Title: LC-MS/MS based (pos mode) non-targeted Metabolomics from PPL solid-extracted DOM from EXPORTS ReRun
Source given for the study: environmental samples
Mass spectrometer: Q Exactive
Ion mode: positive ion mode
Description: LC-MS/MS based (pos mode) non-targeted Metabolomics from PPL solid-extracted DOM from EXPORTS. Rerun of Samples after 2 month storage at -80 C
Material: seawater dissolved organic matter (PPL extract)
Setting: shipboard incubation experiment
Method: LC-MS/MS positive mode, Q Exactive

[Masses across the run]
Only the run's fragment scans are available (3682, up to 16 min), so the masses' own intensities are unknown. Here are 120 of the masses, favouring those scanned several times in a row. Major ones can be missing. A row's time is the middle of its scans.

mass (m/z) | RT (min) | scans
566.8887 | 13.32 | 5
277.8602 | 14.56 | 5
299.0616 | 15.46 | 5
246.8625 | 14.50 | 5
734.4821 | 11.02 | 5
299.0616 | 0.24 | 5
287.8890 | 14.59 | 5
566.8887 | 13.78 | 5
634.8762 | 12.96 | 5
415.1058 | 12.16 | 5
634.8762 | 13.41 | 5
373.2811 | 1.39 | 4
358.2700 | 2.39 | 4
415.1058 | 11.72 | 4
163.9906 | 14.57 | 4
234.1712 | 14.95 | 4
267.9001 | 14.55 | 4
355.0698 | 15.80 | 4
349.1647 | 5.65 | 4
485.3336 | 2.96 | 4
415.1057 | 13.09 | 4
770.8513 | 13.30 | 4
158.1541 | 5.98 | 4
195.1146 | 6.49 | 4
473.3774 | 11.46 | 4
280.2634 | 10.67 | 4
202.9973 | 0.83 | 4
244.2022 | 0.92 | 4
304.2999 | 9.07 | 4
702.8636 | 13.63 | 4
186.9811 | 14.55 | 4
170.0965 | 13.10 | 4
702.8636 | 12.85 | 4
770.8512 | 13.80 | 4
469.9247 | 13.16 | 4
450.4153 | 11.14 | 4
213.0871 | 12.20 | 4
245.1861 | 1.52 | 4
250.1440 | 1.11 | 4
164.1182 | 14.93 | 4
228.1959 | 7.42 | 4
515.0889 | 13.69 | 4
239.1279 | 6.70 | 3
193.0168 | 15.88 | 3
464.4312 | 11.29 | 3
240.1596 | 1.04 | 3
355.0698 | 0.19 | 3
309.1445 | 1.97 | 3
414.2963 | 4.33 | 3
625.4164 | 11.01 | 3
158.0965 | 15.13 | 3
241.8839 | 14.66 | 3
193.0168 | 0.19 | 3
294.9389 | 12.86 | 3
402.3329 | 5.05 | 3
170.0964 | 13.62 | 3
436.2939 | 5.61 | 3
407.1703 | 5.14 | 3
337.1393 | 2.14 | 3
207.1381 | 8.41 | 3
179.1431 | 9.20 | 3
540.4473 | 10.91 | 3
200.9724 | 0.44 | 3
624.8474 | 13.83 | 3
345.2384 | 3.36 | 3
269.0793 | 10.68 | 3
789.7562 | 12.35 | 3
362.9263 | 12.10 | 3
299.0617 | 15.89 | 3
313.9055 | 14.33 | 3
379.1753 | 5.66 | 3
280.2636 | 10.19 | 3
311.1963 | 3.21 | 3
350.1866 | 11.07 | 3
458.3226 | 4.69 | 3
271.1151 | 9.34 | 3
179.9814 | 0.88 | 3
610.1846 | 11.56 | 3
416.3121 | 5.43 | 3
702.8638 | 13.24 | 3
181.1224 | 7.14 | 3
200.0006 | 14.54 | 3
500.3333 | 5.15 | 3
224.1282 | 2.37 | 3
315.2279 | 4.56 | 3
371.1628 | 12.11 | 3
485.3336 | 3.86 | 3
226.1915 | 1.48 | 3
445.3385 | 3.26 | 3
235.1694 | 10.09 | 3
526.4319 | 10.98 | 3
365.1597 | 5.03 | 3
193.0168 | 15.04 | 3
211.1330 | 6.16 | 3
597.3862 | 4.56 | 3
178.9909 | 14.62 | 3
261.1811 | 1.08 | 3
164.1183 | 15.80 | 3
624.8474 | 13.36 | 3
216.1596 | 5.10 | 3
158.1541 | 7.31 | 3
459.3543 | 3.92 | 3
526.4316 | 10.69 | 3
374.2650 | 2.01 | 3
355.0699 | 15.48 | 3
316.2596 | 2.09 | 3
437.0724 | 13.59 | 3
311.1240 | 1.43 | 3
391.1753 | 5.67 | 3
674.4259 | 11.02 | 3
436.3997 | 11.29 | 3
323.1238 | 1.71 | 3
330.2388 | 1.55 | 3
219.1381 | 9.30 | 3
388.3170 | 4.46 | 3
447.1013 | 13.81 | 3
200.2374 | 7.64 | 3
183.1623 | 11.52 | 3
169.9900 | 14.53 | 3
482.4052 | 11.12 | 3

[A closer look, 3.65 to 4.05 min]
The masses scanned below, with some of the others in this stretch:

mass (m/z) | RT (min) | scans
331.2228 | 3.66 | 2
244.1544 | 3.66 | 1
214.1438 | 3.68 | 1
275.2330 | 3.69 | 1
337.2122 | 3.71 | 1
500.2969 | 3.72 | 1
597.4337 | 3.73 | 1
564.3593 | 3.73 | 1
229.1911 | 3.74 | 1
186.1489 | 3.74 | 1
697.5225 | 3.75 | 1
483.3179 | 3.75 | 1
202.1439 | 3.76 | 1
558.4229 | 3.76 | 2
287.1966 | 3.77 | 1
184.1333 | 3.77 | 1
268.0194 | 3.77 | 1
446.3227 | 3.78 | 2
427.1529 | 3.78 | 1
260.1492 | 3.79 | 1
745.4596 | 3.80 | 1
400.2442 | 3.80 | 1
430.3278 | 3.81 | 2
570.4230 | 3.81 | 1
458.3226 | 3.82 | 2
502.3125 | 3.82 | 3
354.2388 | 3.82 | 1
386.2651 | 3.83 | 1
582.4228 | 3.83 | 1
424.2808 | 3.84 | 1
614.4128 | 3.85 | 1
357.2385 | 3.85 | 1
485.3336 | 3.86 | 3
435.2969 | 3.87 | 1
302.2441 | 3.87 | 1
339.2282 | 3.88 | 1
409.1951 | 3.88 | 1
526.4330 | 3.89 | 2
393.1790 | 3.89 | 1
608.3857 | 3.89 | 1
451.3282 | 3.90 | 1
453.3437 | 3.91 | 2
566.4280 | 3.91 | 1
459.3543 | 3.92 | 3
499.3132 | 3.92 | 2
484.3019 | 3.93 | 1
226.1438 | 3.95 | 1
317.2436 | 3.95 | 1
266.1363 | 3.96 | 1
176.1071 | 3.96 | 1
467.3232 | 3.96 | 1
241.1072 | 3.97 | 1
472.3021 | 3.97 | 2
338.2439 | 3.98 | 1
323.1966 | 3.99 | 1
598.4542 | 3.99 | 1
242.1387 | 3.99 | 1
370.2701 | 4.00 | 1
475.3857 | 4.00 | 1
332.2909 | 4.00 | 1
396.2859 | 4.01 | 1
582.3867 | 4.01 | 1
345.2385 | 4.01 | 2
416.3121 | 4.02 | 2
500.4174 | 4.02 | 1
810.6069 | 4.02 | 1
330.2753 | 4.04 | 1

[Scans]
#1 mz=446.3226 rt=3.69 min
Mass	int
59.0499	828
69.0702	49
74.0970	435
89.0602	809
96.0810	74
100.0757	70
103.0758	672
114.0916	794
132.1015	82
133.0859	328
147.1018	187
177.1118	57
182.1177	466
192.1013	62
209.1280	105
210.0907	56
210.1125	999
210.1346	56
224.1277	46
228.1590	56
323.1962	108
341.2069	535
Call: Likely formula C22H40N2O6 ([M+NH4]+, ion C22H44N3O6+). A better scan would help confirm this. (p = 0.85).
Peak assignments:
  59.0499: C3H7O+
  69.0702: C5H9+
  74.0970: C4H12N+
  96.0810: C6H10N+
  100.0757: C5H10NO+
  103.0758: C5H11O2+
  114.0916: C6H12NO+
  132.1015: C6H14NO2+
  147.1018: C7H15O3+
  182.1177: C10H16NO2+
  210.1125: C11H16NO3+
  210.1346: C8H20NO5+
Structure candidates for C22H40N2O6 [M+NH4]+, most likely first:
  CC(C)(C)OC(=O)CCCCC(=O)NCCCCCC(=O)NCCCCCC(=O)O (in silico) 0.12
  other 0.88

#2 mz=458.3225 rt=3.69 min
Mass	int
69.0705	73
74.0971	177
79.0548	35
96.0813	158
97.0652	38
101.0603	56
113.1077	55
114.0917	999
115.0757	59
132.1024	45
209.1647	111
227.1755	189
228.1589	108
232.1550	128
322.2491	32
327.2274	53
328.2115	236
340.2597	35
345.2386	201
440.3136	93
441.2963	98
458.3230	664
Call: Likely formula C23H43N3O6 ([M+H]+, ion C23H44N3O6+). (p = 0.95).
Peak assignments:
  69.0705: C5H9+
  74.0971: C4H12N+
  96.0813: C6H10N+
  101.0603: C5H9O2+
  113.1077: C6H13N2+
  114.0917: C6H12NO+
  115.0757: C6H11O2+
  132.1024: C6H14NO2+
  209.1647: C12H21N2O+
  227.1755: C12H23N2O2+
  232.1550: C11H22NO4+
  345.2386: C17H33N2O5+
  440.3136: C23H42N3O5+ loss of H2O
  441.2963: C23H41N2O6+ loss of NH3
  458.3230: C23H44N3O6+ (precursor)

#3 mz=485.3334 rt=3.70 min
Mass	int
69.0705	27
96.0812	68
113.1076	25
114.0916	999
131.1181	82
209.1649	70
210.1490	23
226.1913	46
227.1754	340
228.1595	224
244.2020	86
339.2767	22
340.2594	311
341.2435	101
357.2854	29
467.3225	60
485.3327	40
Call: Likely formula C24H44N4O6 ([M+H]+, ion C24H45N4O6+). (p = 0.92). Likely class: Carboxylic acids and derivatives.
Peak assignments:
  96.0812: C6H10N+
  114.0916: C6H12NO+
  131.1181: C6H15N2O+
  209.1649: C12H21N2O+
  226.1913: C12H24N3O+
  227.1754: C12H23N2O2+
  228.1595: C12H22NO3+
  244.2020: C12H26N3O2+
  485.3327: C24H45N4O6+ (precursor)

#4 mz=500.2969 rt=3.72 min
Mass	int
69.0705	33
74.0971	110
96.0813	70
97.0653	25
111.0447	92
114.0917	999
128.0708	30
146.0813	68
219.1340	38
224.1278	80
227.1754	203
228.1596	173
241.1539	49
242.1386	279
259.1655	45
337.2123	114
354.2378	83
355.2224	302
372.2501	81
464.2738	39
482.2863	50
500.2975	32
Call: By mass alone: 146.0813 C6H12NO3+, 114.0917 C6H12NO+, 111.0447 C6H7O2+, 96.0813 C6H10N+, 74.0971 C4H12N+. No confident formula. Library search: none.

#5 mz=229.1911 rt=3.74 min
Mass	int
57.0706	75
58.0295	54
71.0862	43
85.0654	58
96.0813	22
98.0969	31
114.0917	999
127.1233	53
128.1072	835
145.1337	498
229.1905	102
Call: Likely formula C12H24N2O2 ([M+H]+, ion C12H25N2O2+). (p = 0.99).
Peak assignments:
  57.0706: C4H9+
  58.0295: C2H4NO+
  71.0862: C5H11+
  85.0654: C5H9O+
  114.0917: C6H12NO+
  127.1233: C7H15N2+
  128.1072: C7H14NO+
  145.1337: C7H17N2O+ loss of C5H8O
  229.1905: C12H25N2O2+ (precursor)

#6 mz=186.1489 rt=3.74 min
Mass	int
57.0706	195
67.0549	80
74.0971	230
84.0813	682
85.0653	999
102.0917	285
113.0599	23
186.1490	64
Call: Ion formula C10H20NO2+; adduct and structure open. (p = 1.00).
Peak assignments:
  57.0706: C4H9+
  67.0549: C5H7+
  74.0971: C4H12N+
  84.0813: C5H10N+
  85.0653: C5H9O+
  102.0917: C5H12NO+ loss of C5H8O
  186.1490: C10H20NO2+ (precursor)

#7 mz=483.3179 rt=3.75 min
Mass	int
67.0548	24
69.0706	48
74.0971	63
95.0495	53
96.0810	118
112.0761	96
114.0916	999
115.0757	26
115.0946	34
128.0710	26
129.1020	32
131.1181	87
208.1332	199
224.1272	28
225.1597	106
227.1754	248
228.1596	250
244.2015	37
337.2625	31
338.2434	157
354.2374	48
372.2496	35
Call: Best ion formula, uncertain: C24H43N4O6+. A better scan would help confirm this. (p = 0.81).
Peak assignments:
  69.0706: C5H9+
  74.0971: C4H12N+
  95.0495: C6H7O+
  96.0810: C6H10N+
  112.0761: C6H10NO+
  114.0916: C6H12NO+
  131.1181: C6H15N2O+
  208.1332: C12H18NO2+
  225.1597: C12H21N2O2+
  227.1754: C12H23N2O2+
  228.1596: C12H22NO3+

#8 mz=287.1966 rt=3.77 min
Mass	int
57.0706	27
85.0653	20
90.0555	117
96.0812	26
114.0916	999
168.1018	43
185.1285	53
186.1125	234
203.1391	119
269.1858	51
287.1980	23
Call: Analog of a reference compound (CCCCC(=O)NCCCCCC(=O)O); mass difference +71.0371, +C3H5NO. Likely C14H26N2O4, observed as [M+H]+. The scaffold is a hypothesis.
Peak assignments:
  57.0706: C4H9+
  85.0653: C5H9O+
  96.0812: C6H10N+
  114.0916: C6H12NO+
  168.1018: C9H14NO2+
  185.1285: C9H17N2O2+
  203.1391: C9H19N2O3+ loss of C5H8O
  287.1980: C14H27N2O4+ (precursor)

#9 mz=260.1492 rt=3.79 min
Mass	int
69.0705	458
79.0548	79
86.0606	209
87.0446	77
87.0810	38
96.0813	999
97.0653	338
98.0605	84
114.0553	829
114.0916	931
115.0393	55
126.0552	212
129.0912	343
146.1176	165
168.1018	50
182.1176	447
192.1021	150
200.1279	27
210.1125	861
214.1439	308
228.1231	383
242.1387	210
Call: Likely formula C12H21NO5 ([M+H]+, ion C12H22NO5+). (p = 1.00). Likely class: Fatty Acyls.
Peak assignments:
  69.0705: C5H9+
  79.0548: C6H7+
  86.0606: C4H8NO+
  87.0446: C4H7O2+
  96.0813: C6H10N+
  97.0653: C6H9O+
  98.0605: C5H8NO+
  114.0553: C5H8NO2+
  114.0916: C6H12NO+
  115.0393: C5H7O3+
  126.0552: C6H8NO2+
  129.0912: C7H13O2+
  146.1176: C7H16NO2+
  168.1018: C9H14NO2+ loss of C3H8O3
  182.1176: C10H16NO2+ loss of C2H6O3
  192.1021: C11H14NO2+
  210.1125: C11H16NO3+
  214.1439: C11H20NO3+ loss of CH2O2
  228.1231: C11H18NO4+ loss of CH4O
  242.1387: C12H20NO4+ loss of H2O
Structure candidates for C12H21NO5 [M+H]+, most likely first:
  COC(=O)CCCCCNC(=O)CCCC(=O)O (in silico) 0.15
  6-(5-carboxypentylamino)-6-oxohexanoic acid, O=C(O)CCCCCNC(=O)CCCCC(=O)O 0.05
  other 0.80

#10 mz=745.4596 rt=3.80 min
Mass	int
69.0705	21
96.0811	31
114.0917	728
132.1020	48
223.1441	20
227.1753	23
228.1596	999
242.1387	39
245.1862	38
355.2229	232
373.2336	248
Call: Likely formula C18H32N2O6 ([2M+H]+, ion C36H65N4O12+). Another ion of the same compound would help confirm this. (p = 0.72).
Peak assignments:
  114.0917: C6H12NO+
  132.1020: C6H14NO2+
  228.1596: C12H22NO3+
  355.2229: C18H31N2O5+
  373.2336: C18H33N2O6+

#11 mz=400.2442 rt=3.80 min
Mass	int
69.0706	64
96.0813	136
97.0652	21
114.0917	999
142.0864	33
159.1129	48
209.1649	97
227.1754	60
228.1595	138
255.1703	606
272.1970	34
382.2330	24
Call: Ion formula C19H34N3O6+; adduct and structure open. Another ion of the same compound would help confirm this. (p = 0.90).
Peak assignments:
  69.0706: C5H9+
  96.0813: C6H10N+
  114.0917: C6H12NO+
  159.1129: C7H15N2O2+
  209.1649: C12H21N2O+
  227.1754: C12H23N2O2+
  228.1595: C12H22NO3+
  255.1703: C13H23N2O3+

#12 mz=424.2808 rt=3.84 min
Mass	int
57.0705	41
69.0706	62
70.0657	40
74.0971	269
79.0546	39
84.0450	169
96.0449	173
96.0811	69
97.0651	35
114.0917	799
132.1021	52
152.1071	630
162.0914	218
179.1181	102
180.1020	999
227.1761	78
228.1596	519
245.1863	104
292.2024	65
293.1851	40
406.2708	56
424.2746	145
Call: Ion formula C22H38N3O5+; adduct and structure open. (p = 0.96).
Peak assignments:
  57.0705: C4H9+
  69.0706: C5H9+
  74.0971: C4H12N+
  84.0450: C4H6NO+
  96.0449: C5H6NO+
  96.0811: C6H10N+
  114.0917: C6H12NO+
  132.1021: C6H14NO2+
  152.1071: C9H14NO+
  162.0914: C10H12NO+
  179.1181: C10H15N2O+
  180.1020: C10H14NO2+
  227.1761: C12H23N2O2+
  228.1596: C12H22NO3+
  245.1863: C12H25N2O3+
  292.2024: C16H26N3O2+
  406.2708: C22H36N3O4+ loss of H2O

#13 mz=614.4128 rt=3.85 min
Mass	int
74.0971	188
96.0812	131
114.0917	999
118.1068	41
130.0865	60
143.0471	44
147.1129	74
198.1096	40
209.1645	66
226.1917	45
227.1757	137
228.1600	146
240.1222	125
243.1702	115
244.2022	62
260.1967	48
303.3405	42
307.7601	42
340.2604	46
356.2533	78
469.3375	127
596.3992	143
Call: By mass alone: 147.1129 C6H15N2O2+, 130.0865 C6H12NO2+, 114.0917 C6H12NO+, 96.0812 C6H10N+, 74.0971 C4H12N+. Ranked ion formulas (unconfirmed): C30H56N5O8+ 0.29. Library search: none.

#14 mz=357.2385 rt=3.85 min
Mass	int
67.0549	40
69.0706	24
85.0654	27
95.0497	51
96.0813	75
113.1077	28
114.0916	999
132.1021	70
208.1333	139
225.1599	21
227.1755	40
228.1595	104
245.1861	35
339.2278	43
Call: Likely formula C18H32N2O5 ([M+H]+, ion C18H33N2O5+). (p = 0.97). Likely class: Fatty Acyls.
Peak assignments:
  67.0549: C5H7+
  95.0497: C6H7O+
  96.0813: C6H10N+
  114.0916: C6H12NO+
  132.1021: C6H14NO2+
  208.1333: C12H18NO2+
  228.1595: C12H22NO3+
Structure candidates for C18H32N2O5 [M+H]+, most likely first:
  CC(=O)CCCC(=O)NCCCCCC(=O)NCCCCCC(=O)O (in silico) 0.19
  other 0.81

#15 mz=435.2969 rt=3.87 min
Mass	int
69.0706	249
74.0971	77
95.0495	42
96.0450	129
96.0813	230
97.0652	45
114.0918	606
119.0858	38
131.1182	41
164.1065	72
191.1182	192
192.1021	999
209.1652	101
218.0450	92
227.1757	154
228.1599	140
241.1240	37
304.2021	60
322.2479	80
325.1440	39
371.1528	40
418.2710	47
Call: Formula C23H38N4O4 ([M+H]+), rings plus double bonds: 7. No structure assigned.
Peak assignments:
  69.0706: C5H9+
  74.0971: C4H12N+
  95.0495: C6H7O+
  96.0450: C5H6NO+
  96.0813: C6H10N+
  97.0652: C6H9O+
  114.0918: C6H12NO+
  131.1182: C6H15N2O+
  191.1182: C11H15N2O+
  192.1021: C11H14NO2+
  209.1652: C12H21N2O+
  218.0450: C11H8NO4+
  227.1757: C12H23N2O2+
  228.1599: C12H22NO3+
  304.2021: C17H26N3O2+
  418.2710: C23H36N3O4+ loss of NH3

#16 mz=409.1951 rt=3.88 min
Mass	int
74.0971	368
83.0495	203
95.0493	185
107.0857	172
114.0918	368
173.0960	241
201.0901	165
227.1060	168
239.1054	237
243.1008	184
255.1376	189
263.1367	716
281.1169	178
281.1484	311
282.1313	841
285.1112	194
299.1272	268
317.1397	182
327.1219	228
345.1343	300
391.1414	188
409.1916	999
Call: By mass alone: 114.0918 C6H12NO+, 107.0857 C8H11+, 95.0493 C6H7O+, 83.0495 C5H7O+, 74.0971 C4H12N+. No confident formula. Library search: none.

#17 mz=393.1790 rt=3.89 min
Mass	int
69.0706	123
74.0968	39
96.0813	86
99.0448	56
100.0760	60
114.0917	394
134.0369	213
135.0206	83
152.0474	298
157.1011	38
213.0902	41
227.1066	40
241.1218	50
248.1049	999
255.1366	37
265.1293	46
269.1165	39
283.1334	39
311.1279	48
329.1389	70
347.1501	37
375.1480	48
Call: By mass alone: 114.0917 C6H12NO+, 100.0760 C5H10NO+, 99.0448 C5H7O2+, 96.0813 C6H10N+. No confident formula. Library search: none.

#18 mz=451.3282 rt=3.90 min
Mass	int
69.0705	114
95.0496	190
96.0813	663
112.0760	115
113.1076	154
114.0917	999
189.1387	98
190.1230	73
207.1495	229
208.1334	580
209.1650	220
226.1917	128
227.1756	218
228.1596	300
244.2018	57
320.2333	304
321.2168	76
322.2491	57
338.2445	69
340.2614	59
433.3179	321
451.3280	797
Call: Likely formula C24H42N4O4 ([M+H]+, ion C24H43N4O4+). (p = 0.71).
Peak assignments:
  69.0705: C5H9+
  95.0496: C6H7O+
  96.0813: C6H10N+
  112.0760: C6H10NO+
  113.1076: C6H13N2+
  114.0917: C6H12NO+
  189.1387: C12H17N2+
  190.1230: C12H16NO+
  207.1495: C12H19N2O+
  208.1334: C12H18NO2+
  209.1650: C12H21N2O+
  226.1917: C12H24N3O+
  227.1756: C12H23N2O2+
  228.1596: C12H22NO3+
  244.2018: C12H26N3O2+
  320.2333: C18H30N3O2+
  322.2491: C18H32N3O2+
  338.2445: C18H32N3O3+
  340.2614: C18H34N3O3+
  433.3179: C24H41N4O3+ loss of H2O
  451.3280: C24H43N4O4+ (precursor)
Structure candidates for C24H42N4O4 [M+H]+, most likely first:
  O=C1CCCCCNC(=O)CCCCCNC(=O)CCCCCNC(=O)CCC=CCN1 (in silico) 0.10
  other 0.90

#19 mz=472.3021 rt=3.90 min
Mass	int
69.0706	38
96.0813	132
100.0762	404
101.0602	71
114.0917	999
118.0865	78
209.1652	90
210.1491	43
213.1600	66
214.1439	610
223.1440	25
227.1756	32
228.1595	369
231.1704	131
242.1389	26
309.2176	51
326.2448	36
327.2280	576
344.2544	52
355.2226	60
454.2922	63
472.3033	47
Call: Likely formula C23H41N3O7 ([M+H]+, ion C23H42N3O7+). (p = 0.90).
Peak assignments:
  96.0813: C6H10N+
  100.0762: C5H10NO+
  101.0602: C5H9O2+
  114.0917: C6H12NO+
  118.0865: C5H12NO2+
  209.1652: C12H21N2O+
  210.1491: C12H20NO2+
  213.1600: C11H21N2O2+
  214.1439: C11H20NO3+
  228.1595: C12H22NO3+
  231.1704: C11H23N2O3+
  309.2176: C17H29N2O3+
  327.2280: C17H31N2O4+
  454.2922: C23H40N3O6+ loss of H2O
  472.3033: C23H42N3O7+ (precursor)

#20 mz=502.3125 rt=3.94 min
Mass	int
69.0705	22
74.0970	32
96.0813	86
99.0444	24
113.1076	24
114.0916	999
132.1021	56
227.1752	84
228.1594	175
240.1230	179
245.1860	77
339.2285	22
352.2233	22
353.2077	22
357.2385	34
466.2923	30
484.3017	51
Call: By mass alone: 132.1021 C6H14NO2+, 114.0916 C6H12NO+, 96.0813 C6H10N+. No confident formula. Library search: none.

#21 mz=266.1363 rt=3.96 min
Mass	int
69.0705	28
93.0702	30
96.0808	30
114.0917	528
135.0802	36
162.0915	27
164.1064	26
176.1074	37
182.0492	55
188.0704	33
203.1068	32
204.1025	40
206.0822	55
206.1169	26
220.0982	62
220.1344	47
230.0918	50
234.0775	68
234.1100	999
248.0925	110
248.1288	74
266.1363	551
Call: Best ion formula, uncertain: C12H21NNaO4+. (p = 0.62).
Peak assignments:
  114.0917: C6H12NO+
  234.1100: C11H17NNaO3+ loss of CH4O
  266.1363: C12H21NNaO4+ (precursor)

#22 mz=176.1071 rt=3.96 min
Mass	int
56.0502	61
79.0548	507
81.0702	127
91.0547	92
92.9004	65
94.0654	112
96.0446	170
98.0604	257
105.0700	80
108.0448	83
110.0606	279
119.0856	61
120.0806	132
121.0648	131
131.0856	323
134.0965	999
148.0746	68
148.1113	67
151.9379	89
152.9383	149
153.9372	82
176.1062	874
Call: Ion formula C11H14NO+; adduct and structure open. (p = 1.00).
Peak assignments:
  56.0502: C3H6N+
  79.0548: C6H7+ loss of C5H7NO
  81.0702: C6H9+ loss of C5H5NO
  91.0547: C7H7+ loss of C4H7NO
  94.0654: C6H8N+ loss of C5H6O
  96.0446: C5H6NO+ loss of C6H8
  98.0604: C5H8NO+ loss of C6H6
  105.0700: C8H9+ loss of C3H5NO
  108.0448: C6H6NO+ loss of C5H8
  110.0606: C6H8NO+ loss of C5H6
  119.0856: C9H11+ loss of C2H3NO
  120.0806: C8H10N+ loss of C3H4O
  121.0648: C8H9O+ loss of C3H5N
  131.0856: C10H11+ loss of CH3NO
  134.0965: C9H12N+ loss of C2H2O
  176.1062: C11H14NO+ (precursor)

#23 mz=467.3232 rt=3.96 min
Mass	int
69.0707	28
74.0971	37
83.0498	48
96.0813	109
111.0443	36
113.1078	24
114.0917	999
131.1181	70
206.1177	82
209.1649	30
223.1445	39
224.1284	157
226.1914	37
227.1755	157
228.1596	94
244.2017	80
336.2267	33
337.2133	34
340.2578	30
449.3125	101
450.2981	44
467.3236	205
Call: Ion formula C24H43N4O5+; adduct and structure open. (p = 0.96).
Peak assignments:
  83.0498: C5H7O+
  96.0813: C6H10N+
  114.0917: C6H12NO+
  131.1181: C6H15N2O+
  206.1177: C12H16NO2+
  224.1284: C12H18NO3+
  227.1755: C12H23N2O2+
  228.1596: C12H22NO3+
  449.3125: C24H41N4O4+ loss of H2O
  450.2981: C24H40N3O5+ loss of NH3
  467.3236: C24H43N4O5+ (precursor)

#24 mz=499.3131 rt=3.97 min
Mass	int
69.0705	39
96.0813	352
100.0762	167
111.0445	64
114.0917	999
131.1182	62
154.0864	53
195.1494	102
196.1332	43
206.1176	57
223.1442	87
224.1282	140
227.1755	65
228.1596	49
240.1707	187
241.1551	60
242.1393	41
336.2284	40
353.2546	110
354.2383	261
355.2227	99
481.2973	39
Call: By mass alone: 154.0864 C8H12NO2+, 131.1182 C6H15N2O+, 114.0917 C6H12NO+, 111.0445 C6H7O2+, 100.0762 C5H10NO+, 96.0813 C6H10N+. No confident formula. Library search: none.

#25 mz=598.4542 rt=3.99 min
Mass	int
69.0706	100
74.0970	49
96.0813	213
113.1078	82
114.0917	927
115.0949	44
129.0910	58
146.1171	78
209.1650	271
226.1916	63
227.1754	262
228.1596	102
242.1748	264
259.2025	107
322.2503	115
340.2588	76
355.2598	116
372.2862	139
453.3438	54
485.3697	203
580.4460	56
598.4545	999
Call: Likely formula C31H59N5O6 ([M+H]+, ion C31H60N5O6+). (p = 0.99).
Peak assignments:
  69.0706: C5H9+
  74.0970: C4H12N+
  96.0813: C6H10N+
  113.1078: C6H13N2+
  114.0917: C6H12NO+
  129.0910: C7H13O2+
  146.1171: C7H16NO2+
  209.1650: C12H21N2O+
  226.1916: C12H24N3O+
  227.1754: C12H23N2O2+
  228.1596: C12H22NO3+
  259.2025: C13H27N2O3+
  322.2503: C18H32N3O2+
  355.2598: C19H35N2O4+
  372.2862: C19H38N3O4+
  453.3438: C24H45N4O4+
  580.4460: C31H58N5O5+ loss of H2O
  598.4545: C31H60N5O6+ (precursor)
Structure candidates for C31H59N5O6 [M+H]+, most likely first:
  COC(=O)CCCCCNC(=O)CCCCCNC(=O)CCCCCNC(=O)CCCCCNC(=O)CCCCCN (in silico) 0.18
  other 0.82

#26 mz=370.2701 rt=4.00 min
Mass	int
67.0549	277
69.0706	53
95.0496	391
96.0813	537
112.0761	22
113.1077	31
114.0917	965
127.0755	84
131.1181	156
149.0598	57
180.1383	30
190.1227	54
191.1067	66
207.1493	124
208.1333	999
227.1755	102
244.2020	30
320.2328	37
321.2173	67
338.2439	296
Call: Likely formula C19H35N3O4 ([M+H]+, ion C19H36N3O4+). (p = 0.93).
Peak assignments:
  67.0549: C5H7+
  69.0706: C5H9+
  95.0496: C6H7O+
  96.0813: C6H10N+
  114.0917: C6H12NO+
  127.0755: C7H11O2+
  131.1181: C6H15N2O+
  149.0598: C9H9O2+
  190.1227: C12H16NO+
  191.1067: C12H15O2+
  207.1493: C12H19N2O+
  208.1333: C12H18NO2+
  227.1755: C12H23N2O2+
  321.2173: C18H29N2O3+

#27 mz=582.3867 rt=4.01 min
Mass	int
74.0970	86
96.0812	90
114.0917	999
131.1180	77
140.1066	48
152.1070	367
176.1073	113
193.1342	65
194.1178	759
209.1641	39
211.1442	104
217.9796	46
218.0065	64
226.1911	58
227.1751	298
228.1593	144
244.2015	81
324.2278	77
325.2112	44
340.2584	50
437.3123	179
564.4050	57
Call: By mass alone: 152.1070 C9H14NO+, 131.1180 C6H15N2O+, 114.0917 C6H12NO+, 96.0812 C6H10N+, 74.0970 C4H12N+. No confident formula. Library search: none.

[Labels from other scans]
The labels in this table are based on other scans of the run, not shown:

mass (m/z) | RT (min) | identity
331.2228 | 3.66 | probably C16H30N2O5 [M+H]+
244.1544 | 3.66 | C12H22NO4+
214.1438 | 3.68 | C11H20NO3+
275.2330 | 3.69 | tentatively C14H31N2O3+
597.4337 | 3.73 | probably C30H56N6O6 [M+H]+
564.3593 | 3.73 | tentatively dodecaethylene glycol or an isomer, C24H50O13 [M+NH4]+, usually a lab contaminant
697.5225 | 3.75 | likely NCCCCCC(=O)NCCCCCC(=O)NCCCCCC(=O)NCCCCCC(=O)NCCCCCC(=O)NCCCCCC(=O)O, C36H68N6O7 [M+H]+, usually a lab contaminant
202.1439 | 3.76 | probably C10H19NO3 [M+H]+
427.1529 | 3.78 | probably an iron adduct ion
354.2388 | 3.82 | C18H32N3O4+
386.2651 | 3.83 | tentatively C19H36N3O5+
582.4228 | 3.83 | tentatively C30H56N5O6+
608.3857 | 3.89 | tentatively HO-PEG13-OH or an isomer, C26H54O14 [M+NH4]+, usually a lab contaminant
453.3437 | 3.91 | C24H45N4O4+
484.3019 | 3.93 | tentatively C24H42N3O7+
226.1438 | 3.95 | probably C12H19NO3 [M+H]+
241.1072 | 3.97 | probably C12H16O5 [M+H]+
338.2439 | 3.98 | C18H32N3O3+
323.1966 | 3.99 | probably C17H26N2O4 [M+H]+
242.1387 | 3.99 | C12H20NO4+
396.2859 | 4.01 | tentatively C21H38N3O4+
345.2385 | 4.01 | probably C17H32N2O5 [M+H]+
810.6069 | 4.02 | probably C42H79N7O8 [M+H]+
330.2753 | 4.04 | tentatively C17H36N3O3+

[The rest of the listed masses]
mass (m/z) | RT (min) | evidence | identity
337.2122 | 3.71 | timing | probably [M+H-2H2O]+ of the molecule that gives 745.4596 (C18H32N2O6)
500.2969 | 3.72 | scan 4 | unknown
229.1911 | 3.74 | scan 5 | probably C12H24N2O2 [M+H]+
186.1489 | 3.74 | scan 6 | C10H20NO2+
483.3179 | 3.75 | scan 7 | tentatively C24H43N4O6+
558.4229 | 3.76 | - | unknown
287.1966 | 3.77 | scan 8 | probably C14H26N2O4 [M+H]+
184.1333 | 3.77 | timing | probably [M+H-H2O]+ of the molecule that gives 202.1439 (C10H19NO3)
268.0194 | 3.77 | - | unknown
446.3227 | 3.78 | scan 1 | probably C22H40N2O6 [M+NH4]+
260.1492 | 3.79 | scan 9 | probably C12H21NO5 [M+H]+
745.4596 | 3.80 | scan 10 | probably C18H32N2O6 [2M+H]+
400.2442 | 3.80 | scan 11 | probably C19H34N3O6+
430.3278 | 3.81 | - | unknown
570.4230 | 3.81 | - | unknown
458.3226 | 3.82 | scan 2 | probably C23H43N3O6 [M+H]+
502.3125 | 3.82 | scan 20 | unknown
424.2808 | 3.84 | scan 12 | C22H38N3O5+
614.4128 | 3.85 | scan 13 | unknown
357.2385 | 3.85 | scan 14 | probably C18H32N2O5 [M+H]+
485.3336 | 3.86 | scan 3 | probably C24H44N4O6 [M+H]+
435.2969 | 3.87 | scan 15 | probably C23H38N4O4 [M+H]+
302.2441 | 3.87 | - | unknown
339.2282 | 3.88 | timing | probably [M+H-H2O]+ of the molecule that gives 357.2385 (C18H32N2O5)
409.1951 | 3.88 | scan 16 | unknown
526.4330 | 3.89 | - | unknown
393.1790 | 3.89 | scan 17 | unknown
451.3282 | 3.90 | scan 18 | probably C24H42N4O4 [M+H]+
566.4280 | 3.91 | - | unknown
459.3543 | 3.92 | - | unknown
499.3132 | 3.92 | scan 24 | unknown
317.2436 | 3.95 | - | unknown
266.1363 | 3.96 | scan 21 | tentatively C12H21NNaO4+
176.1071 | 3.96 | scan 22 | C11H14NO+
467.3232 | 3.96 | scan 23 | C24H43N4O5+
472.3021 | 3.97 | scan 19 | probably C23H41N3O7 [M+H]+
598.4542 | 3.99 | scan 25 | probably C31H59N5O6 [M+H]+
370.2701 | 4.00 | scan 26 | probably C19H35N3O4 [M+H]+
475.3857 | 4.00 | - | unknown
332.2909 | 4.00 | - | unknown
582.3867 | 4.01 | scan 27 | unknown
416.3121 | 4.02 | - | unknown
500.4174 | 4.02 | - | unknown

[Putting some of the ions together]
- At 3.76 min, 2 masses probably come from one molecule, C10H19NO3: 202.1439 [M+H]+ and 184.1333 [M+H-H2O]+.
- At 3.80 min, 2 masses probably come from one molecule, C18H32N2O6: 745.4596 [2M+H]+ and 337.2122 [M+H-2H2O]+.
- At 3.85 min, 2 masses probably come from one molecule, C18H32N2O5: 357.2385 [M+H]+ and 339.2282 [M+H-H2O]+.